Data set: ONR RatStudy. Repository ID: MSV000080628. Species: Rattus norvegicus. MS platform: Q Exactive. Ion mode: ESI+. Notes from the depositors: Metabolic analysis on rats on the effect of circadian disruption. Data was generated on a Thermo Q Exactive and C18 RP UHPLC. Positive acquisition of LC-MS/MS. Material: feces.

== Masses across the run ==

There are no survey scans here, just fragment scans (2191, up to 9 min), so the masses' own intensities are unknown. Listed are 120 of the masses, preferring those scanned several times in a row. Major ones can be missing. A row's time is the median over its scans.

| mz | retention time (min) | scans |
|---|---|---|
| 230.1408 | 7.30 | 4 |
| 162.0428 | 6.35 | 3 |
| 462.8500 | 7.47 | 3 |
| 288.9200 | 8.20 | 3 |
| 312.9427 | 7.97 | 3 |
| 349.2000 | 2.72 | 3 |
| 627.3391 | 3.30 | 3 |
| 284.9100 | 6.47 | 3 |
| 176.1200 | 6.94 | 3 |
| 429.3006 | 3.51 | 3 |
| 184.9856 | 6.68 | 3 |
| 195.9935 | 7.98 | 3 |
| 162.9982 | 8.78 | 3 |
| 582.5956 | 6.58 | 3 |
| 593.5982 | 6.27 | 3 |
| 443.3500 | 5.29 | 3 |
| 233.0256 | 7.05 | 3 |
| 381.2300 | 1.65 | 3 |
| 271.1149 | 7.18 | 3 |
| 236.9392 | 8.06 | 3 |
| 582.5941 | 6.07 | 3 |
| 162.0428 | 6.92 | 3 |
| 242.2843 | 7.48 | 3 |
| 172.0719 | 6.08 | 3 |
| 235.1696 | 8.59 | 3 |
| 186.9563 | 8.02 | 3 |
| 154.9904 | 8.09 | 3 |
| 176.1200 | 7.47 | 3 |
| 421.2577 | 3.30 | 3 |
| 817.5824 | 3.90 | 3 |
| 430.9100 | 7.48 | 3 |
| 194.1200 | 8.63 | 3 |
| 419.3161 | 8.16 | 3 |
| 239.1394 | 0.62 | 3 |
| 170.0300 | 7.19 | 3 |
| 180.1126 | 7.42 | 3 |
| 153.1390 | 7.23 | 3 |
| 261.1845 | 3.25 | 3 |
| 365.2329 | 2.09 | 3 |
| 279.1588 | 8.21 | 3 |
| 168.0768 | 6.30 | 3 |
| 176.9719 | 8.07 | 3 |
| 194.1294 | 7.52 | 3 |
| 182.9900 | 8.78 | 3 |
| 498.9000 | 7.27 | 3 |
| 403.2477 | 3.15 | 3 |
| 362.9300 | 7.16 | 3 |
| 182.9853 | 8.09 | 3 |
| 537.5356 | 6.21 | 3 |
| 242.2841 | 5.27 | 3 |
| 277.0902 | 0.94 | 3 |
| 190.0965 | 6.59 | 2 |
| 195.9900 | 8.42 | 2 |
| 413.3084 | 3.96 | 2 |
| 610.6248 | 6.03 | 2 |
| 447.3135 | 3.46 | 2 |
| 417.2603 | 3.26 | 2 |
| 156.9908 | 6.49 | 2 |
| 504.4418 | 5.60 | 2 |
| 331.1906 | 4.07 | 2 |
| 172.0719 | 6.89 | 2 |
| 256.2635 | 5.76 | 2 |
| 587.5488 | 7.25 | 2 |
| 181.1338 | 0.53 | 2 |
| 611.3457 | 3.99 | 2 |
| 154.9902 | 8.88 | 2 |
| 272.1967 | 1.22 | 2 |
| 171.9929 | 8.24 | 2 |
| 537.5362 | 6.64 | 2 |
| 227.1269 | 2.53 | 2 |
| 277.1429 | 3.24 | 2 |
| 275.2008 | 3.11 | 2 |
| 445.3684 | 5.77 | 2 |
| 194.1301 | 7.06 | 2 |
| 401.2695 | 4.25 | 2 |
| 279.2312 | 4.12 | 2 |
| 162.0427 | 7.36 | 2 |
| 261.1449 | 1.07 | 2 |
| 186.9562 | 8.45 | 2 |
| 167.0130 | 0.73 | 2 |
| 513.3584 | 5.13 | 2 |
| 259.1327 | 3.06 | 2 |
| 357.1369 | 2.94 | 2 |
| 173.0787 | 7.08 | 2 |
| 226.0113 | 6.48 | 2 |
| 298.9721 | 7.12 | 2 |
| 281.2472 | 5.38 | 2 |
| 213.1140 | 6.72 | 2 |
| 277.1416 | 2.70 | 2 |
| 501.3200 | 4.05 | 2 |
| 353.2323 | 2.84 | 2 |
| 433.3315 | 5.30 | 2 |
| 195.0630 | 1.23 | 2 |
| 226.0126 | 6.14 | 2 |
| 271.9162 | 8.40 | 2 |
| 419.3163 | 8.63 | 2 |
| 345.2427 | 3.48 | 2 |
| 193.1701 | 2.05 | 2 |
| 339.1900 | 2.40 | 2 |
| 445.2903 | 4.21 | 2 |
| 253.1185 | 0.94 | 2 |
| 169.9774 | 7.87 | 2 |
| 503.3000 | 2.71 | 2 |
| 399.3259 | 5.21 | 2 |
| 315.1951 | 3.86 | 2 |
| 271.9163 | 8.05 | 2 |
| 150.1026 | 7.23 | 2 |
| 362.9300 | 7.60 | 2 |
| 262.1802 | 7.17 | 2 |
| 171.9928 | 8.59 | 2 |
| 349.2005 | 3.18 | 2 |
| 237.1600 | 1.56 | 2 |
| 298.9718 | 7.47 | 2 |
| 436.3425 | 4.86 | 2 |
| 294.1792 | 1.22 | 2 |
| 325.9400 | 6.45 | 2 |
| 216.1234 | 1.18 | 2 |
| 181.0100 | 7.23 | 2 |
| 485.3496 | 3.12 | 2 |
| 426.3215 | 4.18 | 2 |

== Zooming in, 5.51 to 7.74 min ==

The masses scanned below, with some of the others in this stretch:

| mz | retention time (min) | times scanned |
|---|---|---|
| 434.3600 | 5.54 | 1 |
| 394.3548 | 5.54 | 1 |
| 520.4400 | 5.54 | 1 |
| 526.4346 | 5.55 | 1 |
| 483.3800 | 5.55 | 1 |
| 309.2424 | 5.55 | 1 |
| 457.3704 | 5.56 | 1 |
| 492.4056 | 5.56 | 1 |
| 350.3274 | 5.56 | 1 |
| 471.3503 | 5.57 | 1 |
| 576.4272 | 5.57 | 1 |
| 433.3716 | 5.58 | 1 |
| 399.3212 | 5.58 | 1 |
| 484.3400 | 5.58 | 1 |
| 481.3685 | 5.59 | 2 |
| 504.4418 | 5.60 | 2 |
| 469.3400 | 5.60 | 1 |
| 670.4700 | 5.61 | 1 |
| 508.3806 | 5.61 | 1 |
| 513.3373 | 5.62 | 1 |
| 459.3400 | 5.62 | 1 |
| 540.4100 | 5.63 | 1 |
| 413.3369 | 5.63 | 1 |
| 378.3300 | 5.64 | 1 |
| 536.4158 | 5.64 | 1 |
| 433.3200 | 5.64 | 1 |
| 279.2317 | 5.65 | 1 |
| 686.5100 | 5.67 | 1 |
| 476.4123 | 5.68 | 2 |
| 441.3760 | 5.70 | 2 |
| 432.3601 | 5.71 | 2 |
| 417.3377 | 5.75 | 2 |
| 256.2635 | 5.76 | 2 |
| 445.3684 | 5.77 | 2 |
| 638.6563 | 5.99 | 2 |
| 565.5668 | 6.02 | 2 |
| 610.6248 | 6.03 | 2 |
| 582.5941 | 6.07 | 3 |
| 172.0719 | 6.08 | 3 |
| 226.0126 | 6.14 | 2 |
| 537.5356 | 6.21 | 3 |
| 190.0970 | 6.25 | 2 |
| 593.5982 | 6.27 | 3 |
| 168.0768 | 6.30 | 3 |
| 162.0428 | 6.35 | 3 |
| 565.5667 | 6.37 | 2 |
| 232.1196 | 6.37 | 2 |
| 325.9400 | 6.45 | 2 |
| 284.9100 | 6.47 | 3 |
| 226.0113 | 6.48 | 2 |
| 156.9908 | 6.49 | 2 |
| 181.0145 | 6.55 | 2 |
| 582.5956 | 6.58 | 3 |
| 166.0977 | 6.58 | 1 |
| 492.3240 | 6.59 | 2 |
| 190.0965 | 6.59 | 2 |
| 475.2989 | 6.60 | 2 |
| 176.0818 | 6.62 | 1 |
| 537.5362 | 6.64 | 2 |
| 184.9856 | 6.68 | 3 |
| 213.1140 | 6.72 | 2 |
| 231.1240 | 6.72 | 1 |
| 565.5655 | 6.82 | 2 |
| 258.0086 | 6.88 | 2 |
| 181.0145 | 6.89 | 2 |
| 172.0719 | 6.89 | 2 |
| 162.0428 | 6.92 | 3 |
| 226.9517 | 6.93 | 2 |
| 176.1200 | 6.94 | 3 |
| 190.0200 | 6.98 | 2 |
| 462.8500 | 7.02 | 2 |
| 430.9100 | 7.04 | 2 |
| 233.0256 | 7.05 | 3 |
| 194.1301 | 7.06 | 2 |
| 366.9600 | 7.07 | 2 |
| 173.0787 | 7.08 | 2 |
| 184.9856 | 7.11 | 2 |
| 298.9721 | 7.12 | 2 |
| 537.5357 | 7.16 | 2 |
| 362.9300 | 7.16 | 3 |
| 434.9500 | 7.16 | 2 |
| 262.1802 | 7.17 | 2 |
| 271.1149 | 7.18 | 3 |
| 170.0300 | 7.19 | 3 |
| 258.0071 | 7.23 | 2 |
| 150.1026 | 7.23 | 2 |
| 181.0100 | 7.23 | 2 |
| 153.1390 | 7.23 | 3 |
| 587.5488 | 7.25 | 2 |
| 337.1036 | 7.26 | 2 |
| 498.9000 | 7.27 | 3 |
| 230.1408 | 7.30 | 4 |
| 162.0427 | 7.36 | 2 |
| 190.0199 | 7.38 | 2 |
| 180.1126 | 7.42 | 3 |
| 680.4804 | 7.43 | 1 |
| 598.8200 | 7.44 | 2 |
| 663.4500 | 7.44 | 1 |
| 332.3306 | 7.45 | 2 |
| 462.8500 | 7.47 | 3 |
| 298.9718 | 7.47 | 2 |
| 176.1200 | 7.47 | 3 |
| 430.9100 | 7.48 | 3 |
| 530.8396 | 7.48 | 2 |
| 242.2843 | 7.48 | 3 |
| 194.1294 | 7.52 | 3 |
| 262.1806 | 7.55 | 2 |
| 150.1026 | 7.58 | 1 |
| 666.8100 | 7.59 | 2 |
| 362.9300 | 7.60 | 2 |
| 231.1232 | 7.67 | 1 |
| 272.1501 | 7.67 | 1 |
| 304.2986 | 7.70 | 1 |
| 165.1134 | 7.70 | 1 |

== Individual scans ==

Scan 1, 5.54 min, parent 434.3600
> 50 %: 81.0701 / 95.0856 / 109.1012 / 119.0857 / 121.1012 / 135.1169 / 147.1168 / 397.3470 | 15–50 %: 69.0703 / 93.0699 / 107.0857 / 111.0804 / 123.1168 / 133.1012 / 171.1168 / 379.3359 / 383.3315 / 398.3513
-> Tentative composition C27H48NO3+. A better scan would help confirm this.
Assigned peaks:
171.1168 C13H15+
147.1168 C11H15+
135.1169 C10H15+
133.1012 C10H13+
123.1168 C9H15+
119.0857 C9H11+
111.0804 C7H11O+
109.1012 C8H13+
107.0857 C8H11+
95.0856 C7H11+
93.0699 C7H9+
81.0701 C6H9+
69.0703 C5H9+
Ranked candidates for C27H44O3 [M+NH4]+:
Calcitriol, C=C1C(=CC=C2CCCC3(C)C2CCC3C(C)CCCC(C)(C)O)CC(O)CC1O: 0.06
3-Epicabraleahydroxylactone, CC1(C2CCC3(C)C2CCC2C4(C)CCC(O)C(C)(C)C4CCC23C)CCC(=O)O1: 0.04
Secalciferol, C=C1CCC(O)CC1=CC=C1CCCC2(C)C1CCC2C(C)CCC(O)C(C)(C)O: 0.03
not listed: 0.87

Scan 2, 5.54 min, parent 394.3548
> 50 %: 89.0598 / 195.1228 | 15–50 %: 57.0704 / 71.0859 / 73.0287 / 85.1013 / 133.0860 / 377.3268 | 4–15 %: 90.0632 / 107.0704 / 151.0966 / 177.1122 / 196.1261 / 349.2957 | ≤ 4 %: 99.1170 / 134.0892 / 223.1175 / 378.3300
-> Likely formula C21H44O5 ([M+NH4]+, ion C21H48NO5+). Likely class: Organooxygen compounds.
Assigned peaks:
377.3268 C21H45O5+
349.2957 C19H41O5+
195.1228 C8H19O5+
151.0966 C6H15O4+
107.0704 C4H11O3+
85.1013 C6H13+
73.0287 C3H5O2+
71.0859 C5H11+
57.0704 C4H9+

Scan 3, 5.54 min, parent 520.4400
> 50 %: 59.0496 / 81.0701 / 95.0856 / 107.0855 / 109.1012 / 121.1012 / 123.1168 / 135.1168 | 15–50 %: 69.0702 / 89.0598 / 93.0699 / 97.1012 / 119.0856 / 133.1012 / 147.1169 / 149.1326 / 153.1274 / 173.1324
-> Small ions: 173.1324 C13H17+, 149.1326 C11H17+, 147.1169 C11H15+, 135.1168 C10H15+, 133.1012 C10H13+, 123.1168 C9H15+, 119.0856 C9H11+, 109.1012 C8H13+, 107.0855 C8H11+, 97.1012 C7H13+, 95.0856 C7H11+, 93.0699 C7H9+, 89.0598 C4H9O2+, 81.0701 C6H9+, 69.0702 C5H9+, 59.0496 C3H7O+. Commonly read as 89.0598 (polyethylene glycol unit), though other structures fit.

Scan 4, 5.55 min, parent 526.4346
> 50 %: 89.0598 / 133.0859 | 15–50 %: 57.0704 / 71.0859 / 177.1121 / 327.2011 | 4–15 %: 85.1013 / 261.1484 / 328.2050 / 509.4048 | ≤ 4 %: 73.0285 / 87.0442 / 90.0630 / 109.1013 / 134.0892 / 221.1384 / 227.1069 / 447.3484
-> [M+NH4]+ of C27H56O8; a weak lead is CCCCCCCCCCCCCOCCOCCOCCOCCOCCOCCOCCO or something close to it.
Assigned peaks:
509.4048 C27H57O8+
327.2011 C14H31O8+
85.1013 C6H13+
71.0859 C5H11+
57.0704 C4H9+

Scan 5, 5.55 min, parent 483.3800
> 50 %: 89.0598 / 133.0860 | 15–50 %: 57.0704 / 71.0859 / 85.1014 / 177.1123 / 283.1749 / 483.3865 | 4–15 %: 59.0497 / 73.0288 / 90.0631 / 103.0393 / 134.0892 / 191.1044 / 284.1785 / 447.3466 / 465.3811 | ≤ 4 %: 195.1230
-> Tentative composition C25H53O8+. What was isolated is the M+2 isotope of that ion.

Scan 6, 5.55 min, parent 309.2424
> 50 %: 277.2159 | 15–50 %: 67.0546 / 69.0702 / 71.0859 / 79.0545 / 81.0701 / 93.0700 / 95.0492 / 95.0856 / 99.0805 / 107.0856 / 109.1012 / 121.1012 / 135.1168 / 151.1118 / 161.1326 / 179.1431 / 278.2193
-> Likely the lipid FA 18:3;O methyl ester (C19H32O3, [M+H]+).
Assigned peaks:
277.2159 C18H29O2+
179.1431 C12H19O+
161.1326 C12H17+
151.1118 C10H15O+
135.1168 C10H15+
109.1012 C8H13+
107.0856 C8H11+
99.0805 C6H11O+
95.0856 C7H11+
95.0492 C6H7O+
93.0700 C7H9+
81.0701 C6H9+
79.0545 C6H7+
71.0859 C5H11+
69.0702 C5H9+
67.0546 C5H7+

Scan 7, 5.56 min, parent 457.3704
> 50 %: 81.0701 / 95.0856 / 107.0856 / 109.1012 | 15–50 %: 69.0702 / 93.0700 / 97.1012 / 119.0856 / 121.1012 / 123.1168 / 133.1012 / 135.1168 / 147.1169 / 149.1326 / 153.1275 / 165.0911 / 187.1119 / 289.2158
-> Small ions: 149.1326 C11H17+, 147.1169 C11H15+, 135.1168 C10H15+, 133.1012 C10H13+, 123.1168 C9H15+, 119.0856 C9H11+, 109.1012 C8H13+, 107.0856 C8H11+, 97.1012 C7H13+, 95.0856 C7H11+, 93.0700 C7H9+, 81.0701 C6H9+, 69.0702 C5H9+.

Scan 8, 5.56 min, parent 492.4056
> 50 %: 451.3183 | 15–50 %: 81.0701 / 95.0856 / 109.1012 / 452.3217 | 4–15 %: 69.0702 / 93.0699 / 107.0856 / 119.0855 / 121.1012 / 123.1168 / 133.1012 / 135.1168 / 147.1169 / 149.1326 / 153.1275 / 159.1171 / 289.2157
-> Likely formula C30H50O4 ([M+NH4]+, ion C30H54NO4+). Much of the strong signal is not assigned to this ion.

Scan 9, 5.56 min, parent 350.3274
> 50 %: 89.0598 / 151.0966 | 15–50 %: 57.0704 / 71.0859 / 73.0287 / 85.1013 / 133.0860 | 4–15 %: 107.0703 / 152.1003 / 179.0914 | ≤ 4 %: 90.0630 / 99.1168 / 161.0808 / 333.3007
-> [M+NH4]+ of C19H40O4; a weak lead is 2-[2-(2-tridecoxyethoxy)ethoxy]ethanol, CCCCCCCCCCCCCOCCOCCOCCO or something close to it. Likely class: Organooxygen compounds.
Assigned peaks:
151.0966 C6H15O4+
107.0703 C4H11O3+
85.1013 C6H13+
73.0287 C3H5O2+
71.0859 C5H11+
57.0704 C4H9+

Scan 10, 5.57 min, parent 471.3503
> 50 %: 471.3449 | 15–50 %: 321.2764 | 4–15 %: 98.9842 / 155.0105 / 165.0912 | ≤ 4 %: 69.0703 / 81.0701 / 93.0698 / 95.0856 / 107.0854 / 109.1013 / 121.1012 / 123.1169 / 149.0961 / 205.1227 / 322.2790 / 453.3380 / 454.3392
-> Tentative composition C30H47O4+. A better scan would help confirm this.
Assigned peaks:
471.3449 C30H47O4+ (precursor)
453.3380 C30H45O3+
205.1227 C13H17O2+
165.0912 C10H13O2+
149.0961 C10H13O+
123.1169 C9H15+
109.1013 C8H13+
107.0854 C8H11+
95.0856 C7H11+
93.0698 C7H9+
81.0701 C6H9+
69.0703 C5H9+
Ranked candidates for C30H46O4 [M+H]+:
enoxolone, CC1(C(=O)O)CCC2(C)CCC3(C)C(=CC(=O)C4C5(C)CCC(O)C(C)(C)C5CCC43C)C2C1: 0.06
Koetjapic acid, C=C(C)C1CCC2(C)C(CC=C3C4CC(C)(C(=O)O)CCC4(C)CCC32C)C1(C)CCC(=O)O: 0.05
C=C(C)C1CCC2(C(=O)O)CCC3(C)C(CCC4C(C)(CCC(=O)O)C(C(=C)C)CCC43C)C12: 0.03
not listed: 0.86

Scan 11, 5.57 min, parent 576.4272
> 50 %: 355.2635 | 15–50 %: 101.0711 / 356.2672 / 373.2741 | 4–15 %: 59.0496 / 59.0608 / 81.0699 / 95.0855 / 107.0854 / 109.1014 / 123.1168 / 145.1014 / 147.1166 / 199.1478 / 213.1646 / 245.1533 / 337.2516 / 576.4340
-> Small ions: 147.1166 C11H15+, 107.0854 C8H11+, 101.0711 C4H9N2O+, 95.0855 C7H11+, 81.0699 C6H9+, 59.0608 C2H7N2+.

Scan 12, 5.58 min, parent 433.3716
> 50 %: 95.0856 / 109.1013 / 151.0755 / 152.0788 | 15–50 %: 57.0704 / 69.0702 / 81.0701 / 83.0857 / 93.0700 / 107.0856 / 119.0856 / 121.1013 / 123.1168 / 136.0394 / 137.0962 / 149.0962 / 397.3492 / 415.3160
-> Precursor loses 2 H2O to 397.3492. Small ions: 123.1168 C9H15+, 119.0856 C9H11+, 109.1013 C8H13+, 107.0856 C8H11+, 95.0856 C7H11+, 93.0700 C7H9+, 83.0857 C6H11+, 81.0701 C6H9+, 69.0702 C5H9+, 57.0704 C4H9+.

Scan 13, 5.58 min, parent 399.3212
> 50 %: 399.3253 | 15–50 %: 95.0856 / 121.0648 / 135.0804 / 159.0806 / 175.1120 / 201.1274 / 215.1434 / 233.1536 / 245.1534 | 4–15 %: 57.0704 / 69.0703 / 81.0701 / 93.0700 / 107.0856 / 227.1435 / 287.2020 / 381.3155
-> Formula candidates: C22H43N2O4+ 0.10. Small ions: 107.0856 C8H11+, 95.0856 C7H11+, 93.0700 C7H9+, 81.0701 C6H9+, 69.0703 C5H9+, 57.0704 C4H9+.

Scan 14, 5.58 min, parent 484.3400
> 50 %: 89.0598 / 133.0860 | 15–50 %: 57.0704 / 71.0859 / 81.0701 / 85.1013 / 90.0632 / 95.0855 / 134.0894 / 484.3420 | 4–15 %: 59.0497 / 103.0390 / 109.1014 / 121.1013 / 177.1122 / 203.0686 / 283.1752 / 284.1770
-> Tentative composition C23H51NO7P+. This ion alone may not settle the call.
Assigned peaks:
484.3420 C23H51NO7P+ (precursor)
203.0686 C5H16O6P+
177.1122 C8H17O4+
133.0860 C6H13O3+
109.1014 C8H13+
103.0390 C4H7O3+
95.0855 C7H11+
89.0598 C4H9O2+
85.1013 C6H13+
81.0701 C6H9+
71.0859 C5H11+
59.0497 C3H7O+
57.0704 C4H9+

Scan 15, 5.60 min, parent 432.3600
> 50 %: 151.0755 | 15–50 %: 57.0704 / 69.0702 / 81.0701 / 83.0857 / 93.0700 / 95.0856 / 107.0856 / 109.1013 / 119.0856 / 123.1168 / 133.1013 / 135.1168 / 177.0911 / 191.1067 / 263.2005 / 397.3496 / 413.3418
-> Small ions: 135.1168 C10H15+, 133.1013 C10H13+, 123.1168 C9H15+, 119.0856 C9H11+, 109.1013 C8H13+, 107.0856 C8H11+, 95.0856 C7H11+, 93.0700 C7H9+, 83.0857 C6H11+, 81.0701 C6H9+, 69.0702 C5H9+, 57.0704 C4H9+.

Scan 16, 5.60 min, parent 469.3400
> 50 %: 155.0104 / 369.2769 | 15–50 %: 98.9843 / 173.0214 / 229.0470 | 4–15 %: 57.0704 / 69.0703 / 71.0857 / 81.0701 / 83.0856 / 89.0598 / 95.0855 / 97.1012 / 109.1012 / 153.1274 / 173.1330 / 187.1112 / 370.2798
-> Small ions: 173.1330 C13H17+, 109.1012 C8H13+, 97.1012 C7H13+, 95.0855 C7H11+, 89.0598 C4H9O2+, 83.0856 C6H11+, 81.0701 C6H9+, 71.0857 C5H11+, 69.0703 C5H9+, 57.0704 C4H9+.

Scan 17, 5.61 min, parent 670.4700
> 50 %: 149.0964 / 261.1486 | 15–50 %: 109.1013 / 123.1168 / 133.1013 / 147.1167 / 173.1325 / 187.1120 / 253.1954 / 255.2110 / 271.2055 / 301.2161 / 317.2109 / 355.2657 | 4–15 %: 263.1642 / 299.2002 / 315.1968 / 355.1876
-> Likely formula C40H60O7 ([M+NH4]+, ion C40H64NO7+). A better scan would help confirm this.
Assigned peaks:
317.2109 C20H29O3+
315.1968 C20H27O3+
301.2161 C20H29O2+
299.2002 C20H27O2+
271.2055 C19H27O+
263.1642 C16H23O3+
261.1486 C16H21O3+
255.2110 C19H27+
253.1954 C19H25+
187.1120 C13H15O+
173.1325 C13H17+
149.0964 C10H13O+
147.1167 C11H15+
133.1013 C10H13+
123.1168 C9H15+
109.1013 C8H13+

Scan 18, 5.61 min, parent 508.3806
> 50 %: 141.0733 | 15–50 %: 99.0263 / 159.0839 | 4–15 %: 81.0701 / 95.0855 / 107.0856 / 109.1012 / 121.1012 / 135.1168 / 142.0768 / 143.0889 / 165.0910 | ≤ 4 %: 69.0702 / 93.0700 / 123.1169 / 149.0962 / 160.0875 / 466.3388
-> Formula candidates: C30H54NO3S+ 0.14. Small ions: 109.1012 C8H13+, 107.0856 C8H11+, 81.0701 C6H9+.

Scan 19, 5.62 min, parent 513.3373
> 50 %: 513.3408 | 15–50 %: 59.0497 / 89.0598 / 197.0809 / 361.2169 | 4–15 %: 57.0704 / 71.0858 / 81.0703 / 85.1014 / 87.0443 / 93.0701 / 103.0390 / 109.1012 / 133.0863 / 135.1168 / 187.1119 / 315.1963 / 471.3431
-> Appears at about the same time as scan 8, and together they fit one molecule, C30H50O4, as [M+NH4]+ there and [M+K]+ here. From this scan alone: Small ions: 135.1168 C10H15+, 133.0863 C6H13O3+, 109.1012 C8H13+, 103.0390 C4H7O3+, 93.0701 C7H9+, 89.0598 C4H9O2+, 87.0443 C4H7O2+, 85.1014 C6H13+, 81.0703 C6H9+, 71.0858 C5H11+, 59.0497 C3H7O+, 57.0704 C4H9+. Commonly read as 133.0863 (polyethylene glycol unit), 89.0598 (polyethylene glycol unit), though other structures fit.

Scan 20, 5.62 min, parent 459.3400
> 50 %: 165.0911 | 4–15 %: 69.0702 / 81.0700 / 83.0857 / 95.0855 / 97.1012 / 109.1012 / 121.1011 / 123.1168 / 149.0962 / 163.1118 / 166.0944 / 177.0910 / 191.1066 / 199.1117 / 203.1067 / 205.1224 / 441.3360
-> Small ions: 123.1168 C9H15+, 109.1012 C8H13+, 97.1012 C7H13+, 95.0855 C7H11+, 83.0857 C6H11+, 81.0700 C6H9+, 69.0702 C5H9+.

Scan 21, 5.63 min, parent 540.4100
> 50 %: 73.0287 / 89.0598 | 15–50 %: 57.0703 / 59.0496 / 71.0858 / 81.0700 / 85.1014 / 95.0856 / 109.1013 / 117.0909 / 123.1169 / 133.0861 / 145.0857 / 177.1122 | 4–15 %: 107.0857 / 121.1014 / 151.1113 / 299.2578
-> Likely formula C27H54O9 ([M+NH4]+, ion C27H58NO9+). A better scan would help confirm this.
Assigned peaks:
177.1122 C8H17O4+
151.1113 C10H15O+
145.0857 C7H13O3+
133.0861 C6H13O3+
123.1169 C9H15+
117.0909 C6H13O2+
109.1013 C8H13+
107.0857 C8H11+
95.0856 C7H11+
89.0598 C4H9O2+
85.1014 C6H13+
81.0700 C6H9+
73.0287 C3H5O2+
71.0858 C5H11+
59.0496 C3H7O+
57.0703 C4H9+

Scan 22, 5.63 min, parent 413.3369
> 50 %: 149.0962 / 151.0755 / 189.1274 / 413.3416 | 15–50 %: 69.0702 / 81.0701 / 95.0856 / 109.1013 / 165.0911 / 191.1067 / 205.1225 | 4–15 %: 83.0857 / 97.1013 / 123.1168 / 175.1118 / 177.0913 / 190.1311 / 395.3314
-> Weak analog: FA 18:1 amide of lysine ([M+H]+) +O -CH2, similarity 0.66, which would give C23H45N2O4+. Formula candidates: C23H45N2O4+ 0.60. The first would be C23H44N2O4 as [M+H]+. Under C23H45N2O4+: fragments: 205.1225 C13H17O2+, 191.1067 C12H15O2+, 189.1274 C13H17O+, 177.0913 C11H13O2+, 175.1118 C12H15O+, 165.0911 C10H13O2+, 151.0755 C9H11O2+, 149.0962 C10H13O+, 123.1168 C9H15+, 109.1013 C8H13+, 97.1013 C7H13+, 95.0856 C7H11+, 83.0857 C6H11+, 81.0701 C6H9+, 69.0702 C5H9+.

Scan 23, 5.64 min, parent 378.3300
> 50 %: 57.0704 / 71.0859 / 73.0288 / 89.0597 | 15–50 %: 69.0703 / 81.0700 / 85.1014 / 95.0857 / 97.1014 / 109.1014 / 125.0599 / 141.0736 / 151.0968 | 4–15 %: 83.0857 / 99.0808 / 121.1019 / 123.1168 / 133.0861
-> Small ions: 123.1168 C9H15+, 109.1014 C8H13+, 99.0808 C6H11O+, 97.1014 C7H13+, 95.0857 C7H11+, 89.0597 C4H9O2+, 85.1014 C6H13+, 83.0857 C6H11+, 81.0700 C6H9+, 73.0288 C3H5O2+, 71.0859 C5H11+, 69.0703 C5H9+, 57.0704 C4H9+. Commonly read as 89.0597 (polyethylene glycol unit), though other structures fit.

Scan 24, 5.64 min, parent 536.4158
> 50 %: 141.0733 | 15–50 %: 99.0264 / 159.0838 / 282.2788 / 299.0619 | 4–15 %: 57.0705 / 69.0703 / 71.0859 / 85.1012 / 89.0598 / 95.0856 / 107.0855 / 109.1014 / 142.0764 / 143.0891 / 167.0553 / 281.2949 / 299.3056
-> Tentative composition C28H58NO8+. This ion alone may not settle the call. Much of the strong signal is not assigned to this ion.

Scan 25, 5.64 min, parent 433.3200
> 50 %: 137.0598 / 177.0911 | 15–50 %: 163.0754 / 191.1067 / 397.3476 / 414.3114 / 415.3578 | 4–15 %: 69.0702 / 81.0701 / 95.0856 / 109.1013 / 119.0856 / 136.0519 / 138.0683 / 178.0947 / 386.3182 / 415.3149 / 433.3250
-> Small ions: 119.0856 C9H11+, 109.1013 C8H13+, 95.0856 C7H11+, 81.0701 C6H9+, 69.0702 C5H9+.

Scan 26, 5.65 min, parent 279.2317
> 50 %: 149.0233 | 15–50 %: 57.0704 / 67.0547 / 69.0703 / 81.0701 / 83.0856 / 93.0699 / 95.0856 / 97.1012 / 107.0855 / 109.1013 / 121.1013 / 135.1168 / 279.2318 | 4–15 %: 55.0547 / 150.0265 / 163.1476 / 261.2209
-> Composition C18H31O2+; not identified further. May be an in-source fragment.
Assigned peaks:
279.2318 C18H31O2+ (precursor)
261.2209 C18H29O+
163.1476 C12H19+
135.1168 C10H15+
109.1013 C8H13+
107.0855 C8H11+
97.1012 C7H13+
95.0856 C7H11+
93.0699 C7H9+
83.0856 C6H11+
81.0701 C6H9+
69.0703 C5H9+
67.0547 C5H7+
57.0704 C4H9+
55.0547 C4H7+

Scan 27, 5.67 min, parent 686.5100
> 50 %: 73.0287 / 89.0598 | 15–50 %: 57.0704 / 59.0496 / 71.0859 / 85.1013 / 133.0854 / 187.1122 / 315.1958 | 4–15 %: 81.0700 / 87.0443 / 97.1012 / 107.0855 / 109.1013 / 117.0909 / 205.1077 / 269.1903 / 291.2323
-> Tentative composition C34H72NO12+. A better scan would help confirm this.
Assigned peaks:
315.1958 C20H27O3+
291.2323 C19H31O2+
269.1903 C19H25O+
205.1077 C9H17O5+
187.1122 C13H15O+
133.0854 C6H13O3+
117.0909 C6H13O2+
109.1013 C8H13+
107.0855 C8H11+
97.1012 C7H13+
89.0598 C4H9O2+
87.0443 C4H7O2+
85.1013 C6H13+
81.0700 C6H9+
73.0287 C3H5O2+
71.0859 C5H11+
59.0496 C3H7O+
57.0704 C4H9+
Ranked candidates for C34H68O12 [M+NH4]+:
CCCCCCCCCCCCCOCCOCCOCCOCCOCCOCCOCCOCCOCCOCCC(=O)O: 0.11
CCCCCCCCCCCCCOCCOCCOCCOCCOCCOCCOCCOCCOCCOCCOC=O (in silico): 0.08
not listed: 0.81

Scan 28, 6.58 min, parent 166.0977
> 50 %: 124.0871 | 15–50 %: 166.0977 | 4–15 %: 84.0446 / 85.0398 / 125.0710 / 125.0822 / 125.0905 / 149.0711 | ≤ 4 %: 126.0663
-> Composition C8H12N3O+; not identified further. Likely class: Organonitrogen compounds.
Assigned peaks:
166.0977 C8H12N3O+ (precursor)
149.0711 C8H9N2O+
125.0710 C6H9N2O+
124.0871 C6H10N3+
85.0398 C3H5N2O+
84.0446 C4H6NO+

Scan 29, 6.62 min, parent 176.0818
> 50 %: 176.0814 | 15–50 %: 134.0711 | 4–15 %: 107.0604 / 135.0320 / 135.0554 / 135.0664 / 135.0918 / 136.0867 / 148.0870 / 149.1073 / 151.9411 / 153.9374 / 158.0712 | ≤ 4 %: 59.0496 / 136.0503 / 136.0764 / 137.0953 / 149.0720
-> Composition C9H10N3O+; not identified further.
Assigned peaks:
176.0814 C9H10N3O+ (precursor)
158.0712 C9H8N3+
149.0720 C8H9N2O+
148.0870 C8H10N3+
136.0764 C8H10NO+
136.0503 C6H6N3O+
135.0554 C7H7N2O+
134.0711 C7H8N3+
107.0604 C6H7N2+
59.0496 C3H7O+

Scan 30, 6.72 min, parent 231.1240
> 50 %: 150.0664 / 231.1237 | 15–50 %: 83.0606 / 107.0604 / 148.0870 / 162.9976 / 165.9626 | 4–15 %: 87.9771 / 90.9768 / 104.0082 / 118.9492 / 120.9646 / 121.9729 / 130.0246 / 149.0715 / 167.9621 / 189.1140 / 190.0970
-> Composition C12H15N4O+; not identified further. This ion alone may not settle the call.
Assigned peaks:
231.1237 C12H15N4O+ (precursor)
190.0970 C10H12N3O+
189.1140 C10H13N4+
150.0664 C7H8N3O+
149.0715 C8H9N2O+
148.0870 C8H10N3+
107.0604 C6H7N2+
83.0606 C4H7N2+

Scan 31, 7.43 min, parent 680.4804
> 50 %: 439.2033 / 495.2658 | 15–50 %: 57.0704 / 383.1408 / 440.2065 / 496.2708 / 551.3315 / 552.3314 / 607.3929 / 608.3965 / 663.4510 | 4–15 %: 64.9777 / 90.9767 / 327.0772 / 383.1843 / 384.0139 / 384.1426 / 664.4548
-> Likely Tris(2,4-di-tert-butylphenyl)phosphate, CC(C)(C)c1ccc(OP(=O)(Oc2ccc(C(C)(C)C)cc2C(C)(C)C)Oc2ccc(C(C)(C)C)cc2C(C)(C)C)c(C(C)(C)C)c1 (C42H63O4P, [M+NH4]+).
Assigned peaks:
663.4510 C42H64O4P+
607.3929 C38H56O4P+
551.3315 C34H48O4P+
495.2658 C30H40O4P+
439.2033 C26H32O4P+
383.1408 C22H24O4P+
327.0772 C18H16O4P+
57.0704 C4H9+ (*C(C)(C)C)
Ranked candidates for C42H63O4P [M+NH4]+:
Tris(2,4-di-tert-butylphenyl)phosphate, CC(C)(C)c1ccc(OP(=O)(Oc2ccc(C(C)(C)C)cc2C(C)(C)C)Oc2ccc(C(C)(C)C)cc2C(C)(C)C)c(C(C)(C)C)c1: 0.86
not listed: 0.14

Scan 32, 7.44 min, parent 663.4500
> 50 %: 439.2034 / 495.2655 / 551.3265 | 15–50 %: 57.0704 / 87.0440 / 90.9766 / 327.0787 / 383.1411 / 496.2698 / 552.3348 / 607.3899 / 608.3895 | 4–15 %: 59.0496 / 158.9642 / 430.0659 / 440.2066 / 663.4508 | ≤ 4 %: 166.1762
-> Comes out with scan 31, and together they fit one molecule, C42H63O4P, as [M+NH4]+ there and [M+H]+ here. C42H63O4P, [M+H]+: Tris(2,4-di-tert-butylphenyl)phosphate or an isomer (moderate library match). CC(C)(C)c1ccc(OP(=O)(Oc2ccc(C(C)(C)C)cc2C(C)(C)C)Oc2ccc(C(C)(C)C)cc2C(C)(C)C)c(C(C)(C)C)c1.
Assigned peaks:
663.4508 C42H64O4P+ (precursor)
607.3899 C38H56O4P+
552.3348 C34H49O4P+•
551.3265 C34H48O4P+
495.2655 C30H40O4P+
439.2034 C26H32O4P+
383.1411 C22H24O4P+

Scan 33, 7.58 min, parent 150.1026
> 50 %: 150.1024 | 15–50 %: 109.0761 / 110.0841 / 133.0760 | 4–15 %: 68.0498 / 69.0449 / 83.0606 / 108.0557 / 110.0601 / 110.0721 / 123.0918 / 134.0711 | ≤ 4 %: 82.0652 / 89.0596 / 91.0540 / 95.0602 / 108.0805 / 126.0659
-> Composition C8H12N3+; not identified further.
Assigned peaks:
150.1024 C8H12N3+ (precursor)
134.0711 C7H8N3+
133.0760 C8H9N2+
123.0918 C7H11N2+
110.0721 C5H8N3+
109.0761 C6H9N2+
108.0805 C7H10N+
108.0557 C5H6N3+
95.0602 C5H7N2+
91.0540 C7H7+
83.0606 C4H7N2+
82.0652 C5H8N+
69.0449 C3H5N2+
68.0498 C4H6N+

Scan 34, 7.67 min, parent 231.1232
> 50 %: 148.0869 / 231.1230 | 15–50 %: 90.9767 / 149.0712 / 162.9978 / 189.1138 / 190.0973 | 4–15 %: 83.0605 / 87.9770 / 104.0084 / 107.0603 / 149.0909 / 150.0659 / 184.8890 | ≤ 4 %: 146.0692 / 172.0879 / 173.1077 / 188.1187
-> Composition C12H15N4O+; not identified further.
Assigned peaks:
231.1230 C12H15N4O+ (precursor)
190.0973 C10H12N3O+
189.1138 C10H13N4+
188.1187 C11H14N3+
173.1077 C11H13N2+
172.0879 C10H10N3+
150.0659 C7H8N3O+
149.0712 C8H9N2O+
148.0869 C8H10N3+
107.0603 C6H7N2+
83.0605 C4H7N2+

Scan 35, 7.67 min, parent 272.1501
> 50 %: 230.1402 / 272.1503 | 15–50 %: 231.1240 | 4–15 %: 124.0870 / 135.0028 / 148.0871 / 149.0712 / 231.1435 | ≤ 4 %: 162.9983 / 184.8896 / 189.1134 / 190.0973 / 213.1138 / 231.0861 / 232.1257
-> Composition C14H18N5O+; not identified further. This ion alone may not settle the call.
Assigned peaks:
272.1503 C14H18N5O+ (precursor)
231.1240 C12H15N4O+
230.1402 C12H16N5+
213.1138 C12H13N4+
190.0973 C10H12N3O+
189.1134 C10H13N4+
149.0712 C8H9N2O+
148.0871 C8H10N3+
124.0870 C6H10N3+

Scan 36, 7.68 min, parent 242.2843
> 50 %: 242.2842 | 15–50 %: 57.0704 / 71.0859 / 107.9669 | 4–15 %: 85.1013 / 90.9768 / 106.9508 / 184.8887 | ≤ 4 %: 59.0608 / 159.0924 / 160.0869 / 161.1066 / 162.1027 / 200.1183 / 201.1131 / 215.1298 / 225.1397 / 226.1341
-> Composition C16H36N+; not identified further.
Assigned peaks:
242.2842 C16H36N+ (precursor)
85.1013 C6H13+
71.0859 C5H11+
57.0704 C4H9+

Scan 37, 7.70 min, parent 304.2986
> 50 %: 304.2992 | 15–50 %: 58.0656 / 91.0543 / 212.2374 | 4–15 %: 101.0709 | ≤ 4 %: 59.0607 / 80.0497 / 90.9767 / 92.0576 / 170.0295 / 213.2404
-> [M]+ of C21H38N: Benzododecinium, CCCCCCCCCCCC[N+](C)(C)Cc1ccccc1, or an isomer much like it.
Assigned peaks:
304.2992 C21H38N+ (precursor)
212.2374 C14H30N+
91.0543 C7H7+
58.0656 C3H8N+
Ranked candidates for C21H38N [M]+:
Benzododecinium, CCCCCCCCCCCC[N+](C)(C)Cc1ccccc1: 0.47
not listed: 0.53

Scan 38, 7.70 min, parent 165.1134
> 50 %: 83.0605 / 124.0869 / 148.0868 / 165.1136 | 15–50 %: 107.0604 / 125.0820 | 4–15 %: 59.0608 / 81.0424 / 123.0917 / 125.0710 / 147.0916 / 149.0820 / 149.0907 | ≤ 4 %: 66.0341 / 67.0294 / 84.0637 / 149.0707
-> Composition C8H13N4+; not identified further.
Assigned peaks:
165.1136 C8H13N4+ (precursor)
149.0820 C7H9N4+
148.0868 C8H10N3+
125.0820 C5H9N4+
124.0869 C6H10N3+
123.0917 C7H11N2+
107.0604 C6H7N2+
83.0605 C4H7N2+
59.0608 C2H7N2+

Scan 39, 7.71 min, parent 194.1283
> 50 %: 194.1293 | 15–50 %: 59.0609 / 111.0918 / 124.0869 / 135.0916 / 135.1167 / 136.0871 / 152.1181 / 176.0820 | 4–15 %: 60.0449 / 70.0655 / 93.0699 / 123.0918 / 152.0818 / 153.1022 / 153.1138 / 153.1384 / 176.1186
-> Composition C10H16N3O+; not identified further.
Assigned peaks:
194.1293 C10H16N3O+ (precursor)
176.1186 C10H14N3+
153.1022 C8H13N2O+
152.1181 C8H14N3+
152.0818 C7H10N3O+
136.0871 C7H10N3+
135.0916 C8H11N2+
124.0869 C6H10N3+
123.0918 C7H11N2+
111.0918 C6H11N2+
93.0699 C7H9+
70.0655 C4H8N+
60.0449 C2H6NO+
59.0609 C2H7N2+

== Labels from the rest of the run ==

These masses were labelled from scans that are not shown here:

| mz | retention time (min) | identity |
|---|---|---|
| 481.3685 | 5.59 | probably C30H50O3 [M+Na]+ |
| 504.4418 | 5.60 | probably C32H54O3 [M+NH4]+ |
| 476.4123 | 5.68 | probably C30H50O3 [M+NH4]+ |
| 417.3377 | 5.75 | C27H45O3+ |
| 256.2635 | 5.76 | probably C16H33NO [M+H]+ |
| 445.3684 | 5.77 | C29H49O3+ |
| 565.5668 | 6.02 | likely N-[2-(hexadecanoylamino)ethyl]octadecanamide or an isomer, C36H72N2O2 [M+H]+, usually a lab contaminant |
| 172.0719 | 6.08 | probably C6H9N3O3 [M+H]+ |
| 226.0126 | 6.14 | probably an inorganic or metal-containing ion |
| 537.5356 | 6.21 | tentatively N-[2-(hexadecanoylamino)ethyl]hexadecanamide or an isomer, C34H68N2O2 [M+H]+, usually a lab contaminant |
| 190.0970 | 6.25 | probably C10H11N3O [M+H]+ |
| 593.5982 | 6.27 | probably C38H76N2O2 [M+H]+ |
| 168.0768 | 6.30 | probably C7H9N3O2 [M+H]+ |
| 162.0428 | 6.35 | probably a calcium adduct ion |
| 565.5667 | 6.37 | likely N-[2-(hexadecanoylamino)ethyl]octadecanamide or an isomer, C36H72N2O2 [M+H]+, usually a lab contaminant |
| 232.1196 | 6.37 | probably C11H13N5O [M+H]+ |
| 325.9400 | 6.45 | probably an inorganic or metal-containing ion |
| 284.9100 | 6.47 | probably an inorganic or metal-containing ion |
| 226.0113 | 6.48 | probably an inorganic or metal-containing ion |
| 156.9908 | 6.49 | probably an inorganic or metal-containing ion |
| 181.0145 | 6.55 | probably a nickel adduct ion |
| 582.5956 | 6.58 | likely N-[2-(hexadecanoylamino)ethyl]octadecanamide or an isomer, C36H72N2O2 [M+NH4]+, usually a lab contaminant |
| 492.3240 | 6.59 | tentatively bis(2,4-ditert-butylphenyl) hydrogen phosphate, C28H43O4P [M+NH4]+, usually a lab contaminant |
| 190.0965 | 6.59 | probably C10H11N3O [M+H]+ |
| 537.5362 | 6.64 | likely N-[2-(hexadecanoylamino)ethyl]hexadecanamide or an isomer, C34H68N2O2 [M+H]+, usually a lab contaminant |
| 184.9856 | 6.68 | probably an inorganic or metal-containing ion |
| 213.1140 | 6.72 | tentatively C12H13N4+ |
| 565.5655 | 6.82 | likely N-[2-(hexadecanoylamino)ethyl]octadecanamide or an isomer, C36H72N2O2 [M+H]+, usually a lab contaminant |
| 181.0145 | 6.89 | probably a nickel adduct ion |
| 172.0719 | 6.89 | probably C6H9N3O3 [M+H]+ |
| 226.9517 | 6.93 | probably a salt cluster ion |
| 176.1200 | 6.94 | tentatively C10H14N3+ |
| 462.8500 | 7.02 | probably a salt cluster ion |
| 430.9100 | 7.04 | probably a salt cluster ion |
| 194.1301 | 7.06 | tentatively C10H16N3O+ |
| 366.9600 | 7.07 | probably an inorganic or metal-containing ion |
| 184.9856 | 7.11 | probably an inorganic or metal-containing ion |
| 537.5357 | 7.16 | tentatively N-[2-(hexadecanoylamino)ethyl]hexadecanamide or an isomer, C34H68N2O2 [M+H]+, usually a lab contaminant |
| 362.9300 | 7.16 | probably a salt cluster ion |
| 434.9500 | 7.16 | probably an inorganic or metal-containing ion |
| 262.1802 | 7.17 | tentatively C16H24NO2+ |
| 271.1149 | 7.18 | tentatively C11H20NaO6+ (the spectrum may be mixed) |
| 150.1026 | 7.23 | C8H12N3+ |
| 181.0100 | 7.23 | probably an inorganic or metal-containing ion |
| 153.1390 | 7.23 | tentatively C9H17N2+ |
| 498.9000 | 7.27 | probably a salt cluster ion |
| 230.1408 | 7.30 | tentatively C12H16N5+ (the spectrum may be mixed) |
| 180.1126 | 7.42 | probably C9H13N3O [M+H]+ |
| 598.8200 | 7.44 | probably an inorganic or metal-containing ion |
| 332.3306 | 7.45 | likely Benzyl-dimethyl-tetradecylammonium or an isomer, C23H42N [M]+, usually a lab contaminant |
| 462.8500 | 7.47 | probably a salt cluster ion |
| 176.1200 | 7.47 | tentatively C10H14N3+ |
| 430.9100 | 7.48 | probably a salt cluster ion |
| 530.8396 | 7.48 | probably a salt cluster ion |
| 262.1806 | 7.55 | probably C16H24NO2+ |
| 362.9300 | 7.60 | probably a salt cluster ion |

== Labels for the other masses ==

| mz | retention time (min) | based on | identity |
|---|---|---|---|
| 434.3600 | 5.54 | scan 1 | tentatively C27H48NO3+ |
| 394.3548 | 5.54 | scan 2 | probably C21H44O5 [M+NH4]+ |
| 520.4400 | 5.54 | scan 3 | not assigned |
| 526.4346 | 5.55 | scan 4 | tentatively CCCCCCCCCCCCCOCCOCCOCCOCCOCCOCCOCCO or an isomer, C27H56O8 [M+NH4]+, usually a lab contaminant |
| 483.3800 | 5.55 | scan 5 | perhaps an isotope peak of C25H53O8+ |
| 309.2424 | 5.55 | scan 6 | likely FA 18:3;O methyl ester, C19H32O3 [M+H]+ |
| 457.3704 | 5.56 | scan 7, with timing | probably [M+H-H2O]+ of the molecule that gives 492.4056 (C30H50O4) |
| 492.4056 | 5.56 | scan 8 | probably C30H50O4 [M+NH4]+ (the spectrum may be mixed) |
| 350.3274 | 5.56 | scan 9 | tentatively 2-[2-(2-tridecoxyethoxy)ethoxy]ethanol or an isomer, C19H40O4 [M+NH4]+, usually a lab contaminant |
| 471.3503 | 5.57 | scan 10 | tentatively C30H47O4+ |
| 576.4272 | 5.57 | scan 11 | not assigned |
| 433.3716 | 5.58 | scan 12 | not assigned |
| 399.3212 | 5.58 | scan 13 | not assigned |
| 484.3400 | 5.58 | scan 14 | tentatively C23H51NO7P+ |
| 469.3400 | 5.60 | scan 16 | not assigned |
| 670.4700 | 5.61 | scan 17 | probably C40H60O7 [M+NH4]+ |
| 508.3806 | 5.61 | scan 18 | not assigned |
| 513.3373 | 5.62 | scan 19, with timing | probably [M+K]+ of the molecule that gives 492.4056 (C30H50O4) |
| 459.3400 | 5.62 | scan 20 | not assigned |
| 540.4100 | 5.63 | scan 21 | probably C27H54O9 [M+NH4]+ |
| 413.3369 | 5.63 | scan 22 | not assigned |
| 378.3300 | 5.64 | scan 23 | not assigned |
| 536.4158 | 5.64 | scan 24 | tentatively C28H58NO8+ (the spectrum may be mixed) |
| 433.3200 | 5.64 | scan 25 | not assigned |
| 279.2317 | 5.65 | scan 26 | C18H31O2+ |
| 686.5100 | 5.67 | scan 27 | tentatively C34H72NO12+ |
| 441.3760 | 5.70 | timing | probably [M+H-H2O]+ of the molecule that gives 476.4123 (C30H50O3) |
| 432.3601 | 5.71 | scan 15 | not assigned |
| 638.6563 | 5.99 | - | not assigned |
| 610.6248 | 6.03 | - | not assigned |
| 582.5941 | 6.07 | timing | probably [M+NH4]+ of the molecule that gives 565.5668 (likely N-[2-(hexadecanoylamino)ethyl]octadecanamide or an isomer), usually a lab contaminant |
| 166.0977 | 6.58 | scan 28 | C8H12N3O+ |
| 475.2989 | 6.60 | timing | probably [M+H]+ of the molecule that gives 492.3240 (C28H43O4P), usually a lab contaminant |
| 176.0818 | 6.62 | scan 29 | C9H10N3O+ |
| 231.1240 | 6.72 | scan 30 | probably C12H15N4O+ |
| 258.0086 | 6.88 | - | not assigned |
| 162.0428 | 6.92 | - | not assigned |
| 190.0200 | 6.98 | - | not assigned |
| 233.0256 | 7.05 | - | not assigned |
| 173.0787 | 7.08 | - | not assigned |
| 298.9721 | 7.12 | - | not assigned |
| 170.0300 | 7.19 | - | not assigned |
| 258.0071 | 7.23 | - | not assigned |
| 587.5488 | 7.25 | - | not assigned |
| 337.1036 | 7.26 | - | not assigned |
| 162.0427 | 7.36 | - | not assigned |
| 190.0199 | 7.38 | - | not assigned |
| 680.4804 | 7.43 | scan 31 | likely Tris(2,4-di-tert-butylphenyl)phosphate, C42H63O4P [M+NH4]+, usually a lab contaminant |
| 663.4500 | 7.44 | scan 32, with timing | probably [M+H]+ of the molecule that gives 680.4804 (likely Tris(2,4-di-tert-butylphenyl)phosphate), usually a lab contaminant |
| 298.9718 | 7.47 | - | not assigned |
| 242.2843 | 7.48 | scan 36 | C16H36N+ |
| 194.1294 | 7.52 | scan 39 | C10H16N3O+ |
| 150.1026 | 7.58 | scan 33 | C8H12N3+ |
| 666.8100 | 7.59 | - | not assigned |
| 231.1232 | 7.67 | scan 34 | C12H15N4O+ |
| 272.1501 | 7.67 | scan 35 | probably C14H18N5O+ |
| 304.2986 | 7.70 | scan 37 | Benzododecinium or an isomer, C21H38N [M]+, usually a lab contaminant |
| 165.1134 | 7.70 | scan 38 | C8H13N4+ |

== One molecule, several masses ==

- At 5.56 min, 3 masses probably come from one molecule, C30H50O4: 492.4056 [M+NH4]+, 513.3373 [M+K]+ and 457.3704 [M+H-H2O]+.
- At 5.68 min, 2 masses probably come from one molecule, C30H50O3: 476.4123 [M+NH4]+ and 441.3760 [M+H-H2O]+.
- At 6.02 min, 2 masses probably come from one molecule, likely N-[2-(hexadecanoylamino)ethyl]octadecanamide or an isomer (C36H72N2O2), usually a lab contaminant: 565.5668 [M+H]+ and 582.5941 [M+NH4]+.
- At 6.59 min, 2 masses probably come from one molecule, tentatively bis(2,4-ditert-butylphenyl) hydrogen phosphate (C28H43O4P), usually a lab contaminant: 492.3240 [M+NH4]+ and 475.2989 [M+H]+.
- At 7.43 min, 2 masses probably come from one molecule, likely Tris(2,4-di-tert-butylphenyl)phosphate (C42H63O4P), usually a lab contaminant: 680.4804 [M+NH4]+ and 663.4500 [M+H]+.